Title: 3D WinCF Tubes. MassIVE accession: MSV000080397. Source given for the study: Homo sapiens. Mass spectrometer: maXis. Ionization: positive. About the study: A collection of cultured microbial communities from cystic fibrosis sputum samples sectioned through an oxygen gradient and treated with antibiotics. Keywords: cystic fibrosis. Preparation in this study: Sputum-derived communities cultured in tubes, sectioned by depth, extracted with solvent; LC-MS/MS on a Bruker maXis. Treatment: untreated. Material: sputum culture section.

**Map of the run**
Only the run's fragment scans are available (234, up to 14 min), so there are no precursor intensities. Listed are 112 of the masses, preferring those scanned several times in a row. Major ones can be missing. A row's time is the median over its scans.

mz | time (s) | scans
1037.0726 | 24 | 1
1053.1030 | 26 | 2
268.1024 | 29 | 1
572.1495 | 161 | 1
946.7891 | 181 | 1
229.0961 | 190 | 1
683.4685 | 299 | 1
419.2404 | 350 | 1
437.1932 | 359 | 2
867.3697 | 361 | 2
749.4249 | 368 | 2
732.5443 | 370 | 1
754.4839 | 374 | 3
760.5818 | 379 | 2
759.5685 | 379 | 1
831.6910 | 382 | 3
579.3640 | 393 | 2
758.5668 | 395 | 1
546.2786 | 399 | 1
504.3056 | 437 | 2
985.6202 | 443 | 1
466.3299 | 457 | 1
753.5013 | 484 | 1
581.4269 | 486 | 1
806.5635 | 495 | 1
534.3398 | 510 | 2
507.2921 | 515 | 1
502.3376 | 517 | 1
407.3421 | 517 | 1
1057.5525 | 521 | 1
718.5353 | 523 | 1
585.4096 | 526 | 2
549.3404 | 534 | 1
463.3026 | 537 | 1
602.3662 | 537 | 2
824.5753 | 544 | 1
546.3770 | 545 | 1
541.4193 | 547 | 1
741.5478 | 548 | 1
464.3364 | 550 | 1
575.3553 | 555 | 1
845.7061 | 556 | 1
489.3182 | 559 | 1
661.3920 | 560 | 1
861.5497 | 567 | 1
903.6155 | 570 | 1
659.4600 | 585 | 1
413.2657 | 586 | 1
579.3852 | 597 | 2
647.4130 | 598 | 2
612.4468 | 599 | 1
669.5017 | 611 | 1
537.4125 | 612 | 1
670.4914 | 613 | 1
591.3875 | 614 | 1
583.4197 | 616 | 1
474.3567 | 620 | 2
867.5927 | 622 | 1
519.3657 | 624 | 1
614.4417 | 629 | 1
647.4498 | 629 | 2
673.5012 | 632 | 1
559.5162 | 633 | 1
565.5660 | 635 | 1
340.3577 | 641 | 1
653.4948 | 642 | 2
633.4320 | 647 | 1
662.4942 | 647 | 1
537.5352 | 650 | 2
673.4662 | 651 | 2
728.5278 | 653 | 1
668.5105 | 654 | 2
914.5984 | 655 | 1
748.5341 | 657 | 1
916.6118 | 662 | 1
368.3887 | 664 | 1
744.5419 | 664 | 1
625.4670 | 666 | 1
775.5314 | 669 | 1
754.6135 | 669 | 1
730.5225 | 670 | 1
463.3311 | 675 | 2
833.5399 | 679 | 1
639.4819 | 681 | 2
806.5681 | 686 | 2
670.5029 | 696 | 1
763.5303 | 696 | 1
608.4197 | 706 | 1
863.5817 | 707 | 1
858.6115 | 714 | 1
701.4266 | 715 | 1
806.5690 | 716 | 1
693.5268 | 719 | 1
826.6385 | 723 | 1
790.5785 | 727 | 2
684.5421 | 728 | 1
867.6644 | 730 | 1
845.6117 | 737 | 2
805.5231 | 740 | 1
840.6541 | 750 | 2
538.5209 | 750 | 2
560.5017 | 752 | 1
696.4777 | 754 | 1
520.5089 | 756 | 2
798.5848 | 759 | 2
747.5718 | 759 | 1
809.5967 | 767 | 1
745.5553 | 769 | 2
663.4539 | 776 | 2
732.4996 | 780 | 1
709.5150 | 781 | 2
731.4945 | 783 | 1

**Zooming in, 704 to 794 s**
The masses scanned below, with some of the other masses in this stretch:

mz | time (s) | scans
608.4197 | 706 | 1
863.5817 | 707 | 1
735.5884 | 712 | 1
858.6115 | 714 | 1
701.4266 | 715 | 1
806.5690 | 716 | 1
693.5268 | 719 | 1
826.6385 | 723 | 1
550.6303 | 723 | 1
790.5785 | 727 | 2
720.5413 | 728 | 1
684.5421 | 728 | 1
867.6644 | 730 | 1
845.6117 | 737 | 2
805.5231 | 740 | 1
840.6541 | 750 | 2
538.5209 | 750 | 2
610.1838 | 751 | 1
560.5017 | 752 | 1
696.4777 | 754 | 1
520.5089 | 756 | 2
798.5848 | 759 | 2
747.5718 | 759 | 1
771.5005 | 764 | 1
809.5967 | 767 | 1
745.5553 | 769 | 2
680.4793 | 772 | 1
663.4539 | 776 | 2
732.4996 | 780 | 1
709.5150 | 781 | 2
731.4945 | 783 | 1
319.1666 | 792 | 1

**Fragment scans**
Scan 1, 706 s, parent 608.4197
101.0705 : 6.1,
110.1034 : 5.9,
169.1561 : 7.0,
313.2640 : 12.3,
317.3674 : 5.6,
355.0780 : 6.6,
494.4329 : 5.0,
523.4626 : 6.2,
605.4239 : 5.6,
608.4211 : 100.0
Tentative composition C36H60NNaO3P+. This ion alone may not settle the call.

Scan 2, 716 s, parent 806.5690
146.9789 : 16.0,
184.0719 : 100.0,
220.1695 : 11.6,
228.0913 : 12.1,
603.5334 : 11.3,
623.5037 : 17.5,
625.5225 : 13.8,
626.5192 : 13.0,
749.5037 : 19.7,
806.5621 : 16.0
Likely formula C46H80NO8P ([M+H]+, ion C46H81NO8P+). Confidence 0.75. Class: Glycerophospholipids.
Assigned peaks:
806.5621 C46H81NO8P+ precursor
749.5037 C43H74O8P+ loss of C3H7N
625.5225 C41H69O4+
603.5334 C39H71O4+
220.1695 C14H22NO+

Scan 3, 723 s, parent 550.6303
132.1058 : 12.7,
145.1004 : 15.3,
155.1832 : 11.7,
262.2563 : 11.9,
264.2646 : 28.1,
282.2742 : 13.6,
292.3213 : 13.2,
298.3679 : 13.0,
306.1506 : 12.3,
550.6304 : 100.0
Tentative composition C38H80N+. This scan alone may not settle the call. Much of the strong signal is not assigned to this ion.

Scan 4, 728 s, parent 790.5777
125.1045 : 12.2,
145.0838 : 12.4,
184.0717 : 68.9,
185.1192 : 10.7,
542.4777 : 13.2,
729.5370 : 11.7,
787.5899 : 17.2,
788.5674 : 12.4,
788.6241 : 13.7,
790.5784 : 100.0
Level 3: PC O-38:7 | C46H80NO7P | [M+H]+.

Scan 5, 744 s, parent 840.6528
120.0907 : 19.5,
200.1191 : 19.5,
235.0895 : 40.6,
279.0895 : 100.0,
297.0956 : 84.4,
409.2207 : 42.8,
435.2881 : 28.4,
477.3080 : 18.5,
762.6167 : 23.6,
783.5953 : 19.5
Tentative composition C48H90NO10+. This scan alone may not settle the call. Confidence 0.61.
Assigned peaks:
783.5953 C45H83O10+ loss of C3H7N
762.6167 C46H84NO7+ loss of C2H6O3
477.3080 C24H45O9+
435.2881 C29H39O3+
409.2207 C22H33O7+
297.0956 C14H17O7+

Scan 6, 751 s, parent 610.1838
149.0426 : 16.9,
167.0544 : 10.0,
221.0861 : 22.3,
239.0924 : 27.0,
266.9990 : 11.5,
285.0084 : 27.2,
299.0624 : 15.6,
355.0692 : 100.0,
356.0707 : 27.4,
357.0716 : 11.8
Likely siloxane background ion. This scan alone may not settle the call. Confidence 0.93.

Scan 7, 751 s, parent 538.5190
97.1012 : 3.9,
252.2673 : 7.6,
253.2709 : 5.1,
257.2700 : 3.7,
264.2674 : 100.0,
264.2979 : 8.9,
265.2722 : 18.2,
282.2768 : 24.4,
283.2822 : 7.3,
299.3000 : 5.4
[M+H]+ of Cer 18:1;O2/16:0, C34H67NO3 (rule-based lipid annotation). Double-bond positions are not determined.
Assigned peaks:
282.2768 C18H36NO+
264.2674 C18H34N+
252.2673 C17H34N+

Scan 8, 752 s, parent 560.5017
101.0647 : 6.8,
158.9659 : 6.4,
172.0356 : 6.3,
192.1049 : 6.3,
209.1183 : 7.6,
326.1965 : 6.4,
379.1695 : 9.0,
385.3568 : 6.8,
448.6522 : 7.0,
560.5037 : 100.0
Elutes with scan 7, and the two masses fit one molecule, C34H67NO3, as [M+H]+ there and [M+Na]+ here. That would make the ion C34H67NNaO3+.

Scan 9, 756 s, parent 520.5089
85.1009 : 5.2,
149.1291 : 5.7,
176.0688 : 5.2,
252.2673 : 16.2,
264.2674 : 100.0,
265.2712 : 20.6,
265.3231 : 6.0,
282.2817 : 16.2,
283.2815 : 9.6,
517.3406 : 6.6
The ion is C34H66NO2+. Confidence 0.97. Class: Sphingolipids. This scan alone may not settle the call.
Assigned peaks:
264.2674 C18H34N+
252.2673 C17H34N+
85.1009 C6H13+

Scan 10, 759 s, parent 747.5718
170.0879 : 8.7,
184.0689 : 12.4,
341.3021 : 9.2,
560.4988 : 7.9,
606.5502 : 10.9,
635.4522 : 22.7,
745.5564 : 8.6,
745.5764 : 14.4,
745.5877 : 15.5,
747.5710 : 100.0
Tentative composition C43H80NaO8+. This ion alone may not settle the call.

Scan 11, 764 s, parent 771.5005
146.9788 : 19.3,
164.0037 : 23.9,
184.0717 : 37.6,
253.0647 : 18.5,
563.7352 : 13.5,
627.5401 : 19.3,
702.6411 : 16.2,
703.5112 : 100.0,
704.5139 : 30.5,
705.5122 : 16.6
No confident match or formula.

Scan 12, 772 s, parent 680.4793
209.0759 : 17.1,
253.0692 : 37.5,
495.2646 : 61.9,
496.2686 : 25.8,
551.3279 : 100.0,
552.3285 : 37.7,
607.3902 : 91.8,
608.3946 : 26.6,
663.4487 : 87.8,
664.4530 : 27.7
[M+NH4]+ of C42H63O4P, probably Tris(2,4-di-tert-butylphenyl)phosphate, CC(C)(C)c1ccc(OP(=O)(Oc2ccc(C(C)(C)C)cc2C(C)(C)C)Oc2ccc(C(C)(C)C)cc2C(C)(C)C)c(C(C)(C)C)c1. Confidence 0.79.
Possible structures for C42H63O4P [M+NH4]+ (probability):
Tris(2,4-di-tert-butylphenyl)phosphate, CC(C)(C)c1ccc(OP(=O)(Oc2ccc(C(C)(C)C)cc2C(C)(C)C)Oc2ccc(C(C)(C)C)cc2C(C)(C)C)c(C(C)(C)C)c1 (0.79)
other (0.21)
Assigned peaks:
663.4487 C42H64O4P+ loss of NH3
607.3902 C38H56O4P+ loss of C4H11N
551.3279 C34H48O4P+
495.2646 C30H40O4P+

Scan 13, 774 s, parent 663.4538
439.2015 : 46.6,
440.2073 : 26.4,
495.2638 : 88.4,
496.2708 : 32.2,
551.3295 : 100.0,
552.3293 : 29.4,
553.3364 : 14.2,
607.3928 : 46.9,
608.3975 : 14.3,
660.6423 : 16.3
Elutes with scan 12, and together they fit one molecule, C42H63O4P, as [M+NH4]+ there and [M+H]+ here. [M+H]+ of C42H63O4P, probably Tris(2,4-di-tert-butylphenyl)phosphate, CC(C)(C)c1ccc(OP(=O)(Oc2ccc(C(C)(C)C)cc2C(C)(C)C)Oc2ccc(C(C)(C)C)cc2C(C)(C)C)c(C(C)(C)C)c1. Confidence 0.79. Class: Organic phosphoric acids and derivatives.
Possible structures for C42H63O4P [M+H]+ (probability):
Tris(2,4-di-tert-butylphenyl)phosphate, CC(C)(C)c1ccc(OP(=O)(Oc2ccc(C(C)(C)C)cc2C(C)(C)C)Oc2ccc(C(C)(C)C)cc2C(C)(C)C)c(C(C)(C)C)c1 (0.79)
other (0.21)
Assigned peaks:
607.3928 C38H56O4P+ loss of C4H8
551.3295 C34H48O4P+
495.2638 C30H40O4P+
439.2015 C26H32O4P+

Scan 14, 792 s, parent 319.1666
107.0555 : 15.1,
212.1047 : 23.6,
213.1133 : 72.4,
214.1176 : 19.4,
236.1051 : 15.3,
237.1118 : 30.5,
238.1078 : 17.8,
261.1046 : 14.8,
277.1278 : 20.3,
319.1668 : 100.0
Tentative formulas, best first: C17H23N2O4+, score 0.09.

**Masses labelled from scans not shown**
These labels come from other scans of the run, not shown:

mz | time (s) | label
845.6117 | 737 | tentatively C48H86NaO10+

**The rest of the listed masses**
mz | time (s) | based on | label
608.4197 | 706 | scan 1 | tentatively C36H60NNaO3P+
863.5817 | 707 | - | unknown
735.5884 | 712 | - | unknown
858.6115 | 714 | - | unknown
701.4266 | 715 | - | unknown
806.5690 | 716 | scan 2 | probably C46H80NO8P [M+H]+
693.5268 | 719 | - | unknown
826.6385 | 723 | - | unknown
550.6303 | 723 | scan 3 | tentatively C38H80N+ (the spectrum may be mixed)
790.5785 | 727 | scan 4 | PC O-38:7, C46H80NO7P [M+H]+
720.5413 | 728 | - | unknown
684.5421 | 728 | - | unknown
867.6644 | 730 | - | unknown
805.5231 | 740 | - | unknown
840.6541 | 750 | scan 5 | tentatively C48H90NO10+
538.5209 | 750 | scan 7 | Cer 18:1;O2/16:0, C34H67NO3 [M+H]+
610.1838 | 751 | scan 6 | probably a siloxane background ion
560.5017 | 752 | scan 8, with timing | probably [M+Na]+ of the molecule that gives 538.5209 (Cer 18:1;O2/16:0)
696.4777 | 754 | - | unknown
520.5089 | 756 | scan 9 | probably C34H66NO2+
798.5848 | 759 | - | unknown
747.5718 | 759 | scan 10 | tentatively C43H80NaO8+
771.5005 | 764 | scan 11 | unknown
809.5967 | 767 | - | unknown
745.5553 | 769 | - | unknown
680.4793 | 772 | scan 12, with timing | probably [M+NH4]+ of the molecule that gives 663.4539 (likely Tris(2,4-di-tert-butylphenyl)phosphate), usually a lab contaminant
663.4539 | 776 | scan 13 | likely Tris(2,4-di-tert-butylphenyl)phosphate, C42H63O4P [M+H]+, usually a lab contaminant
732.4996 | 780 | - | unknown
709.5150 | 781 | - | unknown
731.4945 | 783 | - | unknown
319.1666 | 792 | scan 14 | unknown

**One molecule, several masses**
- At 750 s, 2 masses probably come from one molecule, Cer 18:1;O2/16:0 (C34H67NO3): 538.5209 [M+H]+ and 560.5017 [M+Na]+.
- At 776 s, 2 masses probably come from one molecule, likely Tris(2,4-di-tert-butylphenyl)phosphate (C42H63O4P), usually a lab contaminant: 663.4539 [M+H]+ and 680.4793 [M+NH4]+.